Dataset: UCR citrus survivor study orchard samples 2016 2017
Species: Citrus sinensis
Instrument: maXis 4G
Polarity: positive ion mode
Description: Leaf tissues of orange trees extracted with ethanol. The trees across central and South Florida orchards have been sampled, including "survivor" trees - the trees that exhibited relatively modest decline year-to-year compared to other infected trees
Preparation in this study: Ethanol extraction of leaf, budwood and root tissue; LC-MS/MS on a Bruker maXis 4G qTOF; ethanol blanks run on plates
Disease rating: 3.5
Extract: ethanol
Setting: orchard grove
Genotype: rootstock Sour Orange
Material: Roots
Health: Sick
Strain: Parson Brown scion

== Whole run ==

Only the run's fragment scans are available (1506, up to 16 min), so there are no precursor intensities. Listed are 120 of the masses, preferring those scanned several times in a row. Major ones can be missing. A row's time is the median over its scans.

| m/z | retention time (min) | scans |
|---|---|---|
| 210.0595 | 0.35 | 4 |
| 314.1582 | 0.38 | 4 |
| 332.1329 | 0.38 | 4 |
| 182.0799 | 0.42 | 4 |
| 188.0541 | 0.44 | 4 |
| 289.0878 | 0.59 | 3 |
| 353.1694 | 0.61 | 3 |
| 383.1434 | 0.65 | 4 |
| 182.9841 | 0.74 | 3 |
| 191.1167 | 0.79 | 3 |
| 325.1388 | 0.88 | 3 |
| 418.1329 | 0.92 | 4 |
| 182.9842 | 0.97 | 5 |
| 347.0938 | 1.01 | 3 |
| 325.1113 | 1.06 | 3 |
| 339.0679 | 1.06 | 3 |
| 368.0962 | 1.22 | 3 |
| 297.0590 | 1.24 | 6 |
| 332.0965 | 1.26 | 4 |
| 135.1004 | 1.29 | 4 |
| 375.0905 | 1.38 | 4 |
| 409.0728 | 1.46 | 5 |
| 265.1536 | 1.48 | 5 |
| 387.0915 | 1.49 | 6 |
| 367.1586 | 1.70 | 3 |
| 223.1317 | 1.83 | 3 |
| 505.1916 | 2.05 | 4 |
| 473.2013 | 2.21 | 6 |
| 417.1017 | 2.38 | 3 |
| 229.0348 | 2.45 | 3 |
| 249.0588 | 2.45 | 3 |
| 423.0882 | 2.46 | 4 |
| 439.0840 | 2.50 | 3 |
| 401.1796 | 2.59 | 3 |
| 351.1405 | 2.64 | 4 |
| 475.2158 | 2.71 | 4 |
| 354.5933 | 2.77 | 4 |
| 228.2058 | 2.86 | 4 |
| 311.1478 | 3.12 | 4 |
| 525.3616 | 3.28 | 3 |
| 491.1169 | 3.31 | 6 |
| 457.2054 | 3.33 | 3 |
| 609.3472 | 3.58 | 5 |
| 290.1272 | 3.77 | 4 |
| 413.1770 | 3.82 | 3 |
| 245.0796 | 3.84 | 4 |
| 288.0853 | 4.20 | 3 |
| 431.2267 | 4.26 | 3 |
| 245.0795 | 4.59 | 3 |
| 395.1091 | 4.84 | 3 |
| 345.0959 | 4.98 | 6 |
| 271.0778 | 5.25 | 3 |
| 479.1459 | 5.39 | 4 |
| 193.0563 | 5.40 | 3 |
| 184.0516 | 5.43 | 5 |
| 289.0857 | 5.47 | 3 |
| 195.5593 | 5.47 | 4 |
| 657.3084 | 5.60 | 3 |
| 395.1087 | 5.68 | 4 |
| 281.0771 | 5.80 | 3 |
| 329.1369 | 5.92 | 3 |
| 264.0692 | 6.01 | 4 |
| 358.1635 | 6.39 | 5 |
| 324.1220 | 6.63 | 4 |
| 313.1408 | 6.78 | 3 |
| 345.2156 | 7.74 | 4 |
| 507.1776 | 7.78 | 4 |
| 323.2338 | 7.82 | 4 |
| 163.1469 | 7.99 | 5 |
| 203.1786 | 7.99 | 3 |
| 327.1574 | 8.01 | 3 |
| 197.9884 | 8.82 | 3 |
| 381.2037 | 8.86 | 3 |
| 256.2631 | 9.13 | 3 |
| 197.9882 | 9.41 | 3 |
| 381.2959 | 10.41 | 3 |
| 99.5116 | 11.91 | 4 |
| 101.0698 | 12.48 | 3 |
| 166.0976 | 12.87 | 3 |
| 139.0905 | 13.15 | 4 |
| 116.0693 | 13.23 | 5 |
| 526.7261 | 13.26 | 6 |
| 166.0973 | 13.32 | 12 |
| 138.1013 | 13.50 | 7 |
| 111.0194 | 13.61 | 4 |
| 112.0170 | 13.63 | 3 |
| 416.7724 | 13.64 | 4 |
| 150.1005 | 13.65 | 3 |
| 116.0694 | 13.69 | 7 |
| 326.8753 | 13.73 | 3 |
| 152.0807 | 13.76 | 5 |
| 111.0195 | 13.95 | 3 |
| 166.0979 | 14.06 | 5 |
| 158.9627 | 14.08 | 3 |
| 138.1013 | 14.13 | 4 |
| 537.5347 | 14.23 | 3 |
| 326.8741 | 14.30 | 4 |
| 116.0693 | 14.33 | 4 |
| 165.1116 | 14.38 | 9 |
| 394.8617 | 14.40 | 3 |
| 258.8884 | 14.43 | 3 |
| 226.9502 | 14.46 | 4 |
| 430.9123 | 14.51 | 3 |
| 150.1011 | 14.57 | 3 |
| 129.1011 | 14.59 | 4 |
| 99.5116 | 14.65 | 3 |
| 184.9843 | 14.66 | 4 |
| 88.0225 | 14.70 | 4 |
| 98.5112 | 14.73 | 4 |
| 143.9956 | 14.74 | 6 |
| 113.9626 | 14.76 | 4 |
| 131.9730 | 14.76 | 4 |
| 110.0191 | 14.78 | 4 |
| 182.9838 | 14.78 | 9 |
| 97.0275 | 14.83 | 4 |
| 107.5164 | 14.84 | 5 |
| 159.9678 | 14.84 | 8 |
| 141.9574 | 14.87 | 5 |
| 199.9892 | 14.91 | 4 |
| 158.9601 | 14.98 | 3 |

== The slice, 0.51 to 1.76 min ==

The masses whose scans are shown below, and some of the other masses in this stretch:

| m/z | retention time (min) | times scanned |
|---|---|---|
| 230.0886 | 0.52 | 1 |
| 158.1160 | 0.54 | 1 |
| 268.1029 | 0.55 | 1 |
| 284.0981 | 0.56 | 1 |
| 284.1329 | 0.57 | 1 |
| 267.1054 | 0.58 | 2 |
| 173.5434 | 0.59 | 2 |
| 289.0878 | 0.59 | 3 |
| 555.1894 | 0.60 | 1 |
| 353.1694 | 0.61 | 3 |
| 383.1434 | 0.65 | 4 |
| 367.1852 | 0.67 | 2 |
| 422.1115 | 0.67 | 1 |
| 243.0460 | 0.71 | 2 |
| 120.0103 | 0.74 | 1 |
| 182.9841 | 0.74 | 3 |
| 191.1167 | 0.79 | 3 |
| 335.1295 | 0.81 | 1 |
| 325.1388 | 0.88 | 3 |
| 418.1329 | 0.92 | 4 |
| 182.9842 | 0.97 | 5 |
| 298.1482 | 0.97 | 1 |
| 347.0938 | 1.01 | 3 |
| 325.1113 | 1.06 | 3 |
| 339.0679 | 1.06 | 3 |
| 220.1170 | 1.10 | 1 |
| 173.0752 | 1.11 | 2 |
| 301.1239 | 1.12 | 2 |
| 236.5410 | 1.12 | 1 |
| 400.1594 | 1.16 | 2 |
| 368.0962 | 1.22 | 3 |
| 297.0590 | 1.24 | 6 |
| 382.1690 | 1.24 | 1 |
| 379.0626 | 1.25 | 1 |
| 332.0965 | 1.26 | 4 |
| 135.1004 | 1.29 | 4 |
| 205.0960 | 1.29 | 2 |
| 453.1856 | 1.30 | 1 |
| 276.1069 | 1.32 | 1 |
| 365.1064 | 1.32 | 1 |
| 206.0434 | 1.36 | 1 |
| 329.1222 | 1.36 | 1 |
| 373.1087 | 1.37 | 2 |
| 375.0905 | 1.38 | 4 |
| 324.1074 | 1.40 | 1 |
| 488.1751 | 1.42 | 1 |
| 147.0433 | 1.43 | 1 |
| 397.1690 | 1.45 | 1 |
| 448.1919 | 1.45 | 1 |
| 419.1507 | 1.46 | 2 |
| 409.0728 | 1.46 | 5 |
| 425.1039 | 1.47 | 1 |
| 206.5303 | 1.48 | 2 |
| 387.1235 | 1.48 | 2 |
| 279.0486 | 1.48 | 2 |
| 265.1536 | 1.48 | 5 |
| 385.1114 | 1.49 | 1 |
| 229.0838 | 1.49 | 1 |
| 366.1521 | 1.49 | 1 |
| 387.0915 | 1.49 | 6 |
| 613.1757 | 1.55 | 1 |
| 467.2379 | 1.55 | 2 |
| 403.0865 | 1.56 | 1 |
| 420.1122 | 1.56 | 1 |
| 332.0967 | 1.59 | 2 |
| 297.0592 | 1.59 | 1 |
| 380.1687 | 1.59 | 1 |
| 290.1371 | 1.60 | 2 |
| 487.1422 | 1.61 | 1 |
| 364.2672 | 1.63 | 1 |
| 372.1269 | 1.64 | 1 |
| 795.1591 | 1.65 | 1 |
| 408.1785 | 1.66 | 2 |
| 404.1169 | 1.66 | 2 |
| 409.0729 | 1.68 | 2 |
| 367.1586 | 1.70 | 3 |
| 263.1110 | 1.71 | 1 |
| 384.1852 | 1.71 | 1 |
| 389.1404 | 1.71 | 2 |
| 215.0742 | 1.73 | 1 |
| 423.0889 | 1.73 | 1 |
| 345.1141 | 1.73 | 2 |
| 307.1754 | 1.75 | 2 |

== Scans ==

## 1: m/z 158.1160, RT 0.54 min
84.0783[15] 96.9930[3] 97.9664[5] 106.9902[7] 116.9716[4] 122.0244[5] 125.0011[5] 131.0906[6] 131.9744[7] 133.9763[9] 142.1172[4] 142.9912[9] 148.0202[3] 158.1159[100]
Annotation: The ion is C8H16NO2+. A better scan would help confirm this.

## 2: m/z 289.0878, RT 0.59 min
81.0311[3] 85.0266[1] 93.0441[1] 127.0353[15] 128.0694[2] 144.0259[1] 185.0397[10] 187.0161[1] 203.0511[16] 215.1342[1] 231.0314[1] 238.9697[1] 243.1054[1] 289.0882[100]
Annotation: Likely formula C10H18O8 ([M+Na]+, ion C10H18NaO8+). Confidence 0.93.
Assigned peaks:
81.0311 C3H6NaO+
127.0353 C4H8NaO3+
185.0397 C6H10NaO5+
203.0511 C6H12NaO6+ (C4H6O2 lost)
289.0882 precursor
Ranked candidates for C10H18O8 [M+Na]+:
CC(C)(OC1OC(CO)C(O)C(O)C1O)C(=O)O: 0.46
CC(C)(O)C(=O)OC1OC(CO)C(O)C(O)C1O (in silico): 0.04
not listed: 0.50

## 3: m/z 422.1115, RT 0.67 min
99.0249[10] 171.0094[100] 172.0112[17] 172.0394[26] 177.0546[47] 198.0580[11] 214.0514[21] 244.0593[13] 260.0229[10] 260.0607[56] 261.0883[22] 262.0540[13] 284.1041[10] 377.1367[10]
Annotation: Likely formula C16H23NO10S ([M+H]+, ion C16H24NO10S+). A better scan would help confirm this. Confidence 0.88.
Assigned peaks:
99.0249 C5H7S+
171.0094 C7H7O3S+
172.0394 C10H6NO2+
177.0546 C10H9O3+
214.0514 C9H12NO3S+
244.0593 C13H10NO4+
260.0607 C6H14NO10+
262.0540 C9H12NO8+

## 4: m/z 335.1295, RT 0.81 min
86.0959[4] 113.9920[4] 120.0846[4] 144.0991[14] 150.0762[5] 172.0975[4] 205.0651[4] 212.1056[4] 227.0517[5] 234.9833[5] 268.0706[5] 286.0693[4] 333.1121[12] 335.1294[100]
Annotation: Small ions: 86.0959 C5H12N+. Often a marker: 86.0959 (leucine or isoleucine immonium); isomers are possible.

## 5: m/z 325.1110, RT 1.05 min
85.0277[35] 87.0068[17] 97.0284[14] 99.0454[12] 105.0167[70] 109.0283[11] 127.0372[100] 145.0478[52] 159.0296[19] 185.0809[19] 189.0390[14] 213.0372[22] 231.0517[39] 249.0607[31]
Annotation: The ion is C12H21O10+. Confidence 1.00.
Assigned peaks:
85.0277 C4H5O2+
87.0068 C3H3O3+
97.0284 C5H5O2+
105.0167 C3H5O4+
109.0283 C6H5O2+
127.0372 C6H7O3+
145.0478 C6H9O4+
189.0390 C7H9O6+
213.0372 C9H9O6+

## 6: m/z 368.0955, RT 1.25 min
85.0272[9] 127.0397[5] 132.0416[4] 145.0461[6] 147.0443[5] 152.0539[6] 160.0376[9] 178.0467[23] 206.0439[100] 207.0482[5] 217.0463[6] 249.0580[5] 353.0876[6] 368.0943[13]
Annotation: Likely formula C16H17NO9 ([M+H]+, ion C16H18NO9+). Confidence 0.93.
Assigned peaks:
85.0272 C4H5O2+
152.0539 C4H10NO5+
160.0376 C9H6NO2+
206.0439 C10H8NO4+
217.0463 C12H9O4+
249.0580 C9H13O8+
368.0943 precursor
Ranked candidates for C16H17NO9 [M+H]+:
Xanthurenate-8-O-glucoside, O=C(O)c1cc(O)c2cccc(OC3OC(CO)C(O)C(O)C3O)c2n1: 0.15
not listed: 0.85

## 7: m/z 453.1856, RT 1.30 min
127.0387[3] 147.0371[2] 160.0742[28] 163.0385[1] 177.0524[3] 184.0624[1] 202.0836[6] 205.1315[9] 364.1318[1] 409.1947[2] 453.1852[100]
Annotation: Likely formula C21H28N2O9 ([M+H]+, ion C21H29N2O9+). Confidence 0.90.
Assigned peaks:
127.0387 C6H7O3+
160.0742 C10H10NO+
163.0385 C9H7O3+
177.0524 C10H9O3+
202.0836 C12H12NO2+
205.1315 C12H17N2O+
409.1947 C20H29N2O7+ (CO2 lost)
453.1852 precursor
Ranked candidates for C21H28N2O9 [M+H]+:
CN(C)CCc1c[nH]c2ccc(OC3OC(COC(=O)CC(=O)O)C(O)C(O)C3O)cc12 (in silico): 0.12
CN(C)CCc1c[nH]c2cccc(OC3OC(COC(=O)CC(=O)O)C(O)C(O)C3O)c12 (in silico): 0.06
not listed: 0.82

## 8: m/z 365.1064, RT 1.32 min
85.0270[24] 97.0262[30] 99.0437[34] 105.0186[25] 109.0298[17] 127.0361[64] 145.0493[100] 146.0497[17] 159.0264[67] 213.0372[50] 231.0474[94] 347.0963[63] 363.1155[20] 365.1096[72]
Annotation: Candidate ion formulas, none certain: C13H18N4NaO7+, score 0.23.

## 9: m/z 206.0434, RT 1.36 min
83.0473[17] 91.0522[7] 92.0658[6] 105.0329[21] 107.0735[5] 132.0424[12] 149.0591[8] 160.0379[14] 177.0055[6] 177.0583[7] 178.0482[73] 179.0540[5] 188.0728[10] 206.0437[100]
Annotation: Best ion formula, uncertain: C10H8NO4+. Confidence 0.90.
Assigned peaks:
91.0522 C7H7+
105.0329 C7H5O+
132.0424 C8H6NO+ (C2H2O3 lost)
160.0379 C9H6NO2+ (CH2O2 lost)
178.0482 C9H8NO3+ (CO lost)
206.0437 precursor
Ranked candidates for C10H7NO4 [M+H]+:
xanthurenic acid, O=C(O)c1cc(O)c2cccc(O)c2n1: 0.10
not listed: 0.90

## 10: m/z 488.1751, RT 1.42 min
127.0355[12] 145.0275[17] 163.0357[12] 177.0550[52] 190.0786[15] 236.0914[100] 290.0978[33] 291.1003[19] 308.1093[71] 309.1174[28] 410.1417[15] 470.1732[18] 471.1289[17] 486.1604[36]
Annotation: Best ion formula, uncertain: C21H30NO12+. A better scan would help confirm this. Confidence 0.81.
Assigned peaks:
145.0275 C9H5O2+
236.0914 C12H14NO4+
291.1003 C19H15O3+
308.1093 C15H18NO6+
410.1417 C19H24NO9+ (C2H6O3 lost)

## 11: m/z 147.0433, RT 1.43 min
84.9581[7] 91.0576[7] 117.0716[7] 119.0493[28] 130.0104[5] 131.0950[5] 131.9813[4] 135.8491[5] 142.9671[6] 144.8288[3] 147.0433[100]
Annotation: Best ion formula, uncertain: C9H7O2+.

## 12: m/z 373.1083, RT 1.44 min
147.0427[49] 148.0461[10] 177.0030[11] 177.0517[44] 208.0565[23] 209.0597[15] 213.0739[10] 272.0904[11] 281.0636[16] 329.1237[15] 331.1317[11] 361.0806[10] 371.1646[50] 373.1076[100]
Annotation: Best ion formula, uncertain: C14H22NaO10+. A better scan would help confirm this.

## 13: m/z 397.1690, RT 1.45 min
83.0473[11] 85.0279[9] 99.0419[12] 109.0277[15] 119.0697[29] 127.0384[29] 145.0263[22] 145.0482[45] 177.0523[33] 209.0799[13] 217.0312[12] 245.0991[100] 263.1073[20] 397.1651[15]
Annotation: Small ions: 119.0697 C5H11O3+, 85.0279 C4H5O2+. Candidate ion formulas, none certain: C20H29O6S+, score 0.16.

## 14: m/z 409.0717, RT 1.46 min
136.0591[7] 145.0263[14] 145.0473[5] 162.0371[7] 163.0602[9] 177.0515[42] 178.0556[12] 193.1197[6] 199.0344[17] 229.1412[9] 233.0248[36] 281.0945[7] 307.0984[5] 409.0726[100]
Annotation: [M+Na]+ of C16H18O11, probably O-Feruloylgalactaric acid, COc1cc(C=CC(=O)OC(C(=O)O)C(O)C(O)C(O)C(=O)O)ccc1O. Confidence 0.80. Class: Organooxygen compounds. A better scan would help confirm this.
Assigned peaks:
145.0263 C9H5O2+
163.0602 C6H11O5+
177.0515 C8H10NaO3+
199.0344 C10H8NaO3+
233.0248 C6H10NaO8+
409.0726 precursor
Ranked candidates for C16H18O11 [M+Na]+:
O-Feruloylgalactaric acid, COc1cc(C=CC(=O)OC(C(=O)O)C(O)C(O)C(O)C(=O)O)ccc1O: 0.80
not listed: 0.20

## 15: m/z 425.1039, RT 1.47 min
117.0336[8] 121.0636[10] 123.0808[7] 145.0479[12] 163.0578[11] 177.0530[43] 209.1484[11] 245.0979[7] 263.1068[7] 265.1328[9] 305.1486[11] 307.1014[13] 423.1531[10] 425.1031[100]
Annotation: Likely formula C17H22O11 ([M+Na]+, ion C17H22NaO11+). This ion alone may not settle the call. Confidence 0.77.
Assigned peaks:
117.0336 C8H5O+
121.0636 C8H9O+
123.0808 C8H11O+
145.0479 C6H9O4+
163.0578 C6H11O5+
177.0530 C10H9O3+
307.1014 C12H19O9+
425.1031 precursor

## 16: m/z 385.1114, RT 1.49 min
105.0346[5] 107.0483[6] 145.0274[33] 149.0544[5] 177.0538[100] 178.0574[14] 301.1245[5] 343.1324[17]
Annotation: Likely formula C17H20O10 ([M+H]+, ion C17H21O10+). Confidence 0.86.
Assigned peaks:
107.0483 C7H7O+
145.0274 C9H5O2+
177.0538 C10H9O3+
301.1245 C14H21O7+ (C3O3 lost)
Ranked candidates for C17H20O10 [M+H]+:
COC(=O)C=Cc1ccc(OC2OC(C(=O)O)C(O)C(O)C2O)c(OC)c1 (in silico): 0.16
not listed: 0.84

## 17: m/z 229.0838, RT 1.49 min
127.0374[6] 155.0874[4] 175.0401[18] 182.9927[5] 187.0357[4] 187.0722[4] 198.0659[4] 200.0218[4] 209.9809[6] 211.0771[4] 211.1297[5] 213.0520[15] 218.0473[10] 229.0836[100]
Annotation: The ion is C14H13O3+. A better scan would help confirm this.

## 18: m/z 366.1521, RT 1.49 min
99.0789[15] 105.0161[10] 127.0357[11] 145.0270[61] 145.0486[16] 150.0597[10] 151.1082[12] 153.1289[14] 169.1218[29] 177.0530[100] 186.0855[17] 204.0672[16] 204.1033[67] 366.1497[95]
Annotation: Best ion formula, uncertain: C18H24NO7+. A better scan would help confirm this. Confidence 0.81.
Assigned peaks:
99.0789 C6H11O+
105.0161 C3H5O4+
145.0270 C9H5O2+
145.0486 C6H9O4+
169.1218 C10H17O2+
177.0530 C10H9O3+

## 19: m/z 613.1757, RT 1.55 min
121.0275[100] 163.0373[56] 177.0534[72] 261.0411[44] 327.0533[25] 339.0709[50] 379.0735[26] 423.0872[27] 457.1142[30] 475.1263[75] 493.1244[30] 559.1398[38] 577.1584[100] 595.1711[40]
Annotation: [M+H]+ of C27H32O16; a weak lead is O=C(CC(=O)c1c(O)c(C2OC(CO)C(O)C(O)C2O)c(O)c(C2OC(CO)C(O)C(O)C2O)c1O)c1ccc(O)cc1 or something close to it. Confidence 0.51.
Assigned peaks:
121.0275 C7H5O2+
163.0373 C9H7O3+
177.0534 C10H9O3+
261.0411 C6H13O11+
327.0533 C10H15O12+
339.0709 C15H15O9+
423.0872 C19H19O11+
457.1142 C16H25O15+
475.1263 C16H27O16+
559.1398 C27H27O13+ (3 H2O lost)
Ranked candidates for C27H32O16 [M+H]+:
O=C(CC(=O)c1c(O)c(C2OC(CO)C(O)C(O)C2O)c(O)c(C2OC(CO)C(O)C(O)C2O)c1O)c1ccc(O)cc1: 0.33
O=C1CC(O)(c2ccc(O)cc2)Oc2c1c(O)c(C1OC(CO)C(O)C(O)C1O)c(O)c2C1OC(CO)C(O)C(O)C1O: 0.16
Hydroxysafflor Yellow A, O=C1C(=C(O)C=Cc2ccc(O)cc2)C(O)=C(C2OC(CO)C(O)C(O)C2O)C(=O)C1(O)C1OC(CO)C(O)C(O)C1O: 0.10
not listed: 0.41

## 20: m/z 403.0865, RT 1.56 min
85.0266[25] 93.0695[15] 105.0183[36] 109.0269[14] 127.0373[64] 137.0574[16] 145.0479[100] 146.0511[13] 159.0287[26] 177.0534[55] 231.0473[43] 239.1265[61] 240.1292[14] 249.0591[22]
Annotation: Likely formula C16H18O12 ([M+H]+, ion C16H19O12+). Confidence 0.93.
Assigned peaks:
85.0266 C4H5O2+
93.0695 C7H9+
105.0183 C3H5O4+
109.0269 C6H5O2+
127.0373 C6H7O3+
137.0574 C8H9O2+
145.0479 C6H9O4+
159.0287 C6H7O5+
177.0534 C10H9O3+
231.0473 C9H11O7+
249.0591 C9H13O8+

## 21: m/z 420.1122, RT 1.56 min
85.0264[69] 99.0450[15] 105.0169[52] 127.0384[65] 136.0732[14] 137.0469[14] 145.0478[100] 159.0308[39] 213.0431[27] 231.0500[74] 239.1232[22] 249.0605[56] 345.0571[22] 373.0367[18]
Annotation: Appears at about the same time as scan 20, and together they fit one molecule, C16H18O12, as [M+H]+ there and [M+NH4]+ here. The ion is then C16H22NO12+.
Assigned peaks:
85.0264 C4H5O2+
105.0169 C3H5O4+
127.0384 C6H7O3+
145.0478 C6H9O4+

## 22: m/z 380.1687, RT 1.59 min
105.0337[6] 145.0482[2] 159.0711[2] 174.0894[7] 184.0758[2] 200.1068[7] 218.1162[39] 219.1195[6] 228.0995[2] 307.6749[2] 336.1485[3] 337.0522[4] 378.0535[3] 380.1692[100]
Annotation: Likely formula C19H25NO7 ([M+H]+, ion C19H26NO7+). A better scan would help confirm this. Confidence 0.70.
Assigned peaks:
105.0337 C7H5O+
145.0482 C6H9O4+
174.0894 C11H12NO+
184.0758 C12H10NO+
200.1068 C13H14NO+
218.1162 C13H16NO2+
228.0995 C14H14NO2+
380.1692 precursor
Ranked candidates for C19H25NO7 [M+H]+:
Bruceolline M, CC(C)(O)C(=O)Cc1cn(C2OC(CO)C(O)C(O)C2O)c2ccccc12: 0.13
not listed: 0.87

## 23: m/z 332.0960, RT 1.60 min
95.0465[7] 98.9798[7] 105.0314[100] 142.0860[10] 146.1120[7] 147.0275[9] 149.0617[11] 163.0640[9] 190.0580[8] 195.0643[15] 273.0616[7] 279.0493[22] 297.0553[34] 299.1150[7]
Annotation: Likely formula C13H14O9 ([M+NH4]+, ion C13H18NO9+). A better scan would help confirm this. Confidence 0.93.
Assigned peaks:
105.0314 C7H5O+
147.0275 C5H7O5+
195.0643 C10H11O4+
279.0493 C13H11O7+ (2 H2O + NH3 lost)
Ranked candidates for C13H14O9 [M+NH4]+:
2-benzoyloxy-3,4,5-trihydroxyhexanedioic acid, O=C(OC(C(=O)O)C(O)C(O)C(O)C(=O)O)c1ccccc1: 0.45
O=C(OC(C(O)C(=O)O)C(O)C(O)C(=O)O)c1ccccc1 (in silico): 0.04
not listed: 0.51

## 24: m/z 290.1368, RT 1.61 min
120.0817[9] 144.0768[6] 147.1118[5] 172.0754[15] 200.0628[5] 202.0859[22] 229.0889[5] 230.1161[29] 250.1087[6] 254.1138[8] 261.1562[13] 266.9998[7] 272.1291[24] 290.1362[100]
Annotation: Best ion formula, uncertain: C16H20NO4+.

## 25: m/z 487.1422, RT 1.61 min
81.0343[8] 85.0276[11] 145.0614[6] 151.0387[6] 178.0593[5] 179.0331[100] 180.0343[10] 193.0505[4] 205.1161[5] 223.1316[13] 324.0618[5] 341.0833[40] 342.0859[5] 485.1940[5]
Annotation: Best ion formula, uncertain: C21H27O13+. A better scan would help confirm this. Confidence 0.62.
Assigned peaks:
85.0276 C4H5O2+
151.0387 C8H7O3+
179.0331 C9H7O4+
223.1316 C13H19O3+
341.0833 C15H17O9+

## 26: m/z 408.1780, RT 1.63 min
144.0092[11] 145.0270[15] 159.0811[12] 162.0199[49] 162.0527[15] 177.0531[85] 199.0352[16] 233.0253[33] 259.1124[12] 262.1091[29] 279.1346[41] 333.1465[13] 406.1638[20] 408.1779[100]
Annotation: [M+H]+ of C16H29N3O7S; a weak lead is CCCC(CCO)SCC(NC(=O)CCC(N)C(=O)O)C(=O)NCC(=O)O or something close to it. Confidence 0.51. Class: Carboxylic acids and derivatives.
Assigned peaks:
144.0092 C5H6NO2S+
145.0270 C9H5O2+
162.0199 C5H8NO3S+
162.0527 C9H8NO2+
177.0531 C10H9O3+
199.0352 C4H11N2O5S+
262.1091 C11H20NO4S+
279.1346 C11H23N2O4S+
333.1465 C14H25N2O5S+ (C2H5NO2 lost)
408.1779 precursor
Ranked candidates for C16H29N3O7S [M+H]+:
CCCC(CCO)SCC(NC(=O)CCC(N)C(=O)O)C(=O)NCC(=O)O: 0.23
not listed: 0.77

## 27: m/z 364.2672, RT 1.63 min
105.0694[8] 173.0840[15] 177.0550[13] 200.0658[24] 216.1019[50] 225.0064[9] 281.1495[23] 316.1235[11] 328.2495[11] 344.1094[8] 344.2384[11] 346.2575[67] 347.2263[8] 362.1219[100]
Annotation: Best ion formula, uncertain: C18H38NO6+. A better scan would help confirm this. Some main peaks are unassigned, so the spectrum may be mixed.

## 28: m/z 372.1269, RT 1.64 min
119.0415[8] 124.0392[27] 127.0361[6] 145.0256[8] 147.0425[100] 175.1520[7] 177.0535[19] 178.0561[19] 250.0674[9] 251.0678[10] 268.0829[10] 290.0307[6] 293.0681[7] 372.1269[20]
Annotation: Likely formula C16H21NO9 ([M+H]+, ion C16H22NO9+). A better scan would help confirm this. Confidence 0.91.
Assigned peaks:
124.0392 C6H6NO2+
147.0425 C9H7O2+
177.0535 C10H9O3+
250.0674 C12H12NO5+
372.1269 precursor
Ranked candidates for C16H21NO9 [M+H]+:
CC(C)(OC1OC(COC(=O)c2cccnc2)C(O)C(O)C1O)C(=O)O (in silico): 0.12
not listed: 0.88

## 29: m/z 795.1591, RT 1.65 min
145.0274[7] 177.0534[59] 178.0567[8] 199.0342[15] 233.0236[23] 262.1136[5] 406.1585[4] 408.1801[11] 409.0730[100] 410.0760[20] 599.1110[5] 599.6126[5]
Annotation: The ion is C32H36NaO22+. Confidence 0.97. Class: Organooxygen compounds.
Assigned peaks:
145.0274 C9H5O2+
177.0534 C10H9O3+
199.0342 C10H8NaO3+
233.0236 C6H10NaO8+

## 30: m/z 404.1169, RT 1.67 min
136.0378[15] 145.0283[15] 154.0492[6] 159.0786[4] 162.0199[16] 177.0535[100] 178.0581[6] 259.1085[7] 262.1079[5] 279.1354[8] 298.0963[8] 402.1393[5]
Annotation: Tentatively O-Feruloylgalactaric acid, COc1cc(C=CC(=O)OC(C(=O)O)C(O)C(O)C(O)C(=O)O)ccc1O (C16H18O11, [M+NH4]+). Confidence 0.62.
Assigned peaks:
145.0283 C9H5O2+
154.0492 C7H8NO3+
159.0786 C11H11O+
177.0535 C10H9O3+
Ranked candidates for C16H18O11 [M+NH4]+:
O-Feruloylgalactaric acid, COc1cc(C=CC(=O)OC(C(=O)O)C(O)C(O)C(O)C(=O)O)ccc1O: 0.62
not listed: 0.38

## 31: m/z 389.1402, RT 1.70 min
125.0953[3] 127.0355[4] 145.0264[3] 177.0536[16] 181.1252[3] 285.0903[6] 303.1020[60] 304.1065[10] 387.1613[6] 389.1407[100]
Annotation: Likely formula C15H26O10 ([M+Na]+, ion C15H26NaO10+). Confidence 0.78.
Assigned peaks:
125.0953 C8H13O+
127.0355 C4H8NaO3+
145.0264 C9H5O2+
177.0536 C10H9O3+
285.0903 C11H18NaO7+
303.1020 C11H20NaO8+ (C4H6O2 lost)
389.1407 precursor

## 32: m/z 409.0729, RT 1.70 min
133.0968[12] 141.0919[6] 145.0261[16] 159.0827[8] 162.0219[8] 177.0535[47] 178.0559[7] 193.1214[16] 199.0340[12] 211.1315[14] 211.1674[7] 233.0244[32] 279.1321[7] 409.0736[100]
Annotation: Comes out with scan 30, and the two masses fit one molecule, C16H18O11, as [M+NH4]+ there and [M+Na]+ here. Likely O-Feruloylgalactaric acid, COc1cc(C=CC(=O)OC(C(=O)O)C(O)C(O)C(O)C(=O)O)ccc1O or a close isomer (C16H18O11, [M+Na]+). A better scan would help confirm this. Confidence 0.85.
Assigned peaks:
177.0535 C10H9O3+
193.1214 C12H17O2+
199.0340 C10H8NaO3+
233.0244 C6H10NaO8+
409.0736 precursor
Ranked candidates for C16H18O11 [M+Na]+:
O-Feruloylgalactaric acid, COc1cc(C=CC(=O)OC(C(=O)O)C(O)C(O)C(O)C(=O)O)ccc1O: 0.47
not listed: 0.53

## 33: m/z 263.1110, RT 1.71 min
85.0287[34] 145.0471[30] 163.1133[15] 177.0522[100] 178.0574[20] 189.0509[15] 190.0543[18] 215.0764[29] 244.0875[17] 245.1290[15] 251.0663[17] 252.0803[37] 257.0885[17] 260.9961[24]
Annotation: Best ion formula, uncertain: C11H19O7+. A better scan would help confirm this. Some main peaks are unassigned, so the spectrum may be mixed.

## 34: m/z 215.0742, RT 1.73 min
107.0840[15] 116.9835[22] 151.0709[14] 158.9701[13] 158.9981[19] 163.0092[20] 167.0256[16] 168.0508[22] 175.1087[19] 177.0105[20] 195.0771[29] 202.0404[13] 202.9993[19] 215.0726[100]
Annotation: No annotation.

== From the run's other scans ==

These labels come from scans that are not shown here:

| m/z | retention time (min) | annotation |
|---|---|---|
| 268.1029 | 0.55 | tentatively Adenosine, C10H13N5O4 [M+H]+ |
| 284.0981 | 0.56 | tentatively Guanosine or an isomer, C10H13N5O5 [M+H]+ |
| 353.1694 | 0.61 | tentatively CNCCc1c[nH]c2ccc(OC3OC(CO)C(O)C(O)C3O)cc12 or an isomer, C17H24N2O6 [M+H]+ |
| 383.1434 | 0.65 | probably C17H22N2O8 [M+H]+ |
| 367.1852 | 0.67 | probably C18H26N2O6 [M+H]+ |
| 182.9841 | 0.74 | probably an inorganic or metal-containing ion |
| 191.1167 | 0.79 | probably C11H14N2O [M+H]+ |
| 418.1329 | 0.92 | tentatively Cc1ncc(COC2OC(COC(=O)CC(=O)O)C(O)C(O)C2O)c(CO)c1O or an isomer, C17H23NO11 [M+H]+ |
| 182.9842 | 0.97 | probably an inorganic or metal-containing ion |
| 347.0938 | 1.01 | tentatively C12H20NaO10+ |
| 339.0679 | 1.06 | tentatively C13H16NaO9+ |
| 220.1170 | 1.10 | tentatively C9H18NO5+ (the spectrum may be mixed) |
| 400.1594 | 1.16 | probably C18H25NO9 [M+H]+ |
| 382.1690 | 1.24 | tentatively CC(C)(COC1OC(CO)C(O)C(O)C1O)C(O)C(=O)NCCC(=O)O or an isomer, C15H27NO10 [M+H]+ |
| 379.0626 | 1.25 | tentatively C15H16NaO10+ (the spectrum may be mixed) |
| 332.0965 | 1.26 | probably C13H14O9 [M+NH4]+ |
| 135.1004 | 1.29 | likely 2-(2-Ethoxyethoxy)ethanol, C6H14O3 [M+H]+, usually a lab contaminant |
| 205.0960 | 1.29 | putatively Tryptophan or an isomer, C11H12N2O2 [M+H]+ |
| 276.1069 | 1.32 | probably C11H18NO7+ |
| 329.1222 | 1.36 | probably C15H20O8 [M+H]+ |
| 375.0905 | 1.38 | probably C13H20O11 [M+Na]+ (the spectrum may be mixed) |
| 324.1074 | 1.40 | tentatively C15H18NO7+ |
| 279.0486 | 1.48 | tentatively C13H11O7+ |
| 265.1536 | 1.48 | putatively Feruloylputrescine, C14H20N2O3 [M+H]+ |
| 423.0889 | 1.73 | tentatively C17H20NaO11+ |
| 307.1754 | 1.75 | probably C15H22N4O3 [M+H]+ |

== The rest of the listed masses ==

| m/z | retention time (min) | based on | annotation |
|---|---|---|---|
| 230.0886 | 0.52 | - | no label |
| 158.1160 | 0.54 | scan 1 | probably C8H16NO2+ |
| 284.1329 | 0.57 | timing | probably [M+NH4]+ of the molecule that gives 289.0878 (C10H18O8) |
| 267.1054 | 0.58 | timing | probably [M+H]+ of the molecule that gives 289.0878 (C10H18O8) |
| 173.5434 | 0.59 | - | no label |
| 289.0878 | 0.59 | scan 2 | probably C10H18O8 [M+Na]+ |
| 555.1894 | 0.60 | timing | probably [2M+Na]+ of the molecule that gives 289.0878 (C10H18O8) |
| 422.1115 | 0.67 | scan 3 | probably C16H23NO10S [M+H]+ |
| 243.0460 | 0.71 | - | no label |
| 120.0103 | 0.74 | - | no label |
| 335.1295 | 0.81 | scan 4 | no label |
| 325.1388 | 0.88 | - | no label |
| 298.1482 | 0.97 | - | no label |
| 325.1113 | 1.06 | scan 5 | C12H21O10+ |
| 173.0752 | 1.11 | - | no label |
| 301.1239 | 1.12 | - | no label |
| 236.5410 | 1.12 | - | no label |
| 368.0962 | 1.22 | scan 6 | probably C16H17NO9 [M+H]+ |
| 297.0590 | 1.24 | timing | probably [M+H-H2O]+ of the molecule that gives 332.0965 (C13H14O9) |
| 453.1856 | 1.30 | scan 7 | probably C21H28N2O9 [M+H]+ |
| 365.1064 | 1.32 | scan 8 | no label |
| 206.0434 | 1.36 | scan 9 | tentatively C10H8NO4+ |
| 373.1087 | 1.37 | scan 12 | tentatively C14H22NaO10+ |
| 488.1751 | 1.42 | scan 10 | tentatively C21H30NO12+ |
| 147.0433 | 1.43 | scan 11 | tentatively C9H7O2+ |
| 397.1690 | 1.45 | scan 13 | no label |
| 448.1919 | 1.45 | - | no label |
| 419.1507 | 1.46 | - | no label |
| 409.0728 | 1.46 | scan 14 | likely O-Feruloylgalactaric acid, C16H18O11 [M+Na]+ |
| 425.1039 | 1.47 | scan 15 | probably C17H22O11 [M+Na]+ |
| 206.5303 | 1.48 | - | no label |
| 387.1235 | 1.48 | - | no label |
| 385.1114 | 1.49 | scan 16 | probably C17H20O10 [M+H]+ |
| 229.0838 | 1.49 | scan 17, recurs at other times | probably C14H13O3+ (perhaps background, or a peak's tail) |
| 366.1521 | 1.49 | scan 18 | tentatively C18H24NO7+ |
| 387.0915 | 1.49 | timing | probably [M+H]+ of the molecule that gives 409.0728 (likely O-Feruloylgalactaric acid) |
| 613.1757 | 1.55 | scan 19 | tentatively O=C(CC(=O)c1c(O)c(C2OC(CO)C(O)C(O)C2O)c(O)c(C2OC(CO)C(O)C(O)C2O)c1O)c1ccc(O)cc1 or an isomer, C27H32O16 [M+H]+ |
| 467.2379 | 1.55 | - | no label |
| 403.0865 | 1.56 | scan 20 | probably C16H18O12 [M+H]+ |
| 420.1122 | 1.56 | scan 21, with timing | probably [M+NH4]+ of the molecule that gives 403.0865 (C16H18O12) |
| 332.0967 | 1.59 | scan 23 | probably C13H14O9 [M+NH4]+ |
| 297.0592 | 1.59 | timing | probably [M+H-H2O]+ of the molecule that gives 332.0967 (C13H14O9) |
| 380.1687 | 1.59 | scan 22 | probably C19H25NO7 [M+H]+ |
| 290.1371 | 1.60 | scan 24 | tentatively C16H20NO4+ |
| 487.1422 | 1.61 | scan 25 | tentatively C21H27O13+ |
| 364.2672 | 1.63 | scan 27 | tentatively C18H38NO6+ (the spectrum may be mixed) |
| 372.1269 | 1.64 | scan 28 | probably C16H21NO9 [M+H]+ |
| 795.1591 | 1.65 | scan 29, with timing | probably [2M+Na]+ of the molecule that gives 409.0729 (likely O-Feruloylgalactaric acid or an isomer) |
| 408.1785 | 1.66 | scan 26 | tentatively CCCC(CCO)SCC(NC(=O)CCC(N)C(=O)O)C(=O)NCC(=O)O or an isomer, C16H29N3O7S [M+H]+ |
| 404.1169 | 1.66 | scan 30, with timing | probably [M+NH4]+ of the molecule that gives 409.0729 (likely O-Feruloylgalactaric acid or an isomer) |
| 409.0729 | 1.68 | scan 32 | likely O-Feruloylgalactaric acid or an isomer, C16H18O11 [M+Na]+ |
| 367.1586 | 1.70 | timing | probably [M+H]+ of the molecule that gives 389.1404 (C15H26O10) |
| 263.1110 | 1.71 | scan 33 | tentatively C11H19O7+ (the spectrum may be mixed) |
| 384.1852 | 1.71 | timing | probably [M+NH4]+ of the molecule that gives 389.1404 (C15H26O10) |
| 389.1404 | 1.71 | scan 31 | probably C15H26O10 [M+Na]+ |
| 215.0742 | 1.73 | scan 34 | no label |
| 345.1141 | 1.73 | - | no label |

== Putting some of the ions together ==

- At 0.59 min, 4 masses probably come from one molecule, C10H18O8: 289.0878 [M+Na]+, 267.1054 [M+H]+, 284.1329 [M+NH4]+ and 555.1894 [2M+Na]+.
- At 1.26 min, 2 masses probably come from one molecule, C13H14O9: 332.0965 [M+NH4]+ and 297.0590 [M+H-H2O]+.
- At 1.46 min, 2 masses probably come from one molecule, likely O-Feruloylgalactaric acid (C16H18O11): 409.0728 [M+Na]+ and 387.0915 [M+H]+.
- At 1.56 min, 2 masses probably come from one molecule, C16H18O12: 403.0865 [M+H]+ and 420.1122 [M+NH4]+.
- At 1.59 min, 2 masses probably come from one molecule, C13H14O9: 332.0967 [M+NH4]+ and 297.0592 [M+H-H2O]+.
- At 1.68 min, 3 masses probably come from one molecule, likely O-Feruloylgalactaric acid or an isomer (C16H18O11): 409.0729 [M+Na]+, 404.1169 [M+NH4]+ and 795.1591 [2M+Na]+.
- At 1.71 min, 3 masses probably come from one molecule, C15H26O10: 389.1404 [M+Na]+, 367.1586 [M+H]+ and 384.1852 [M+NH4]+.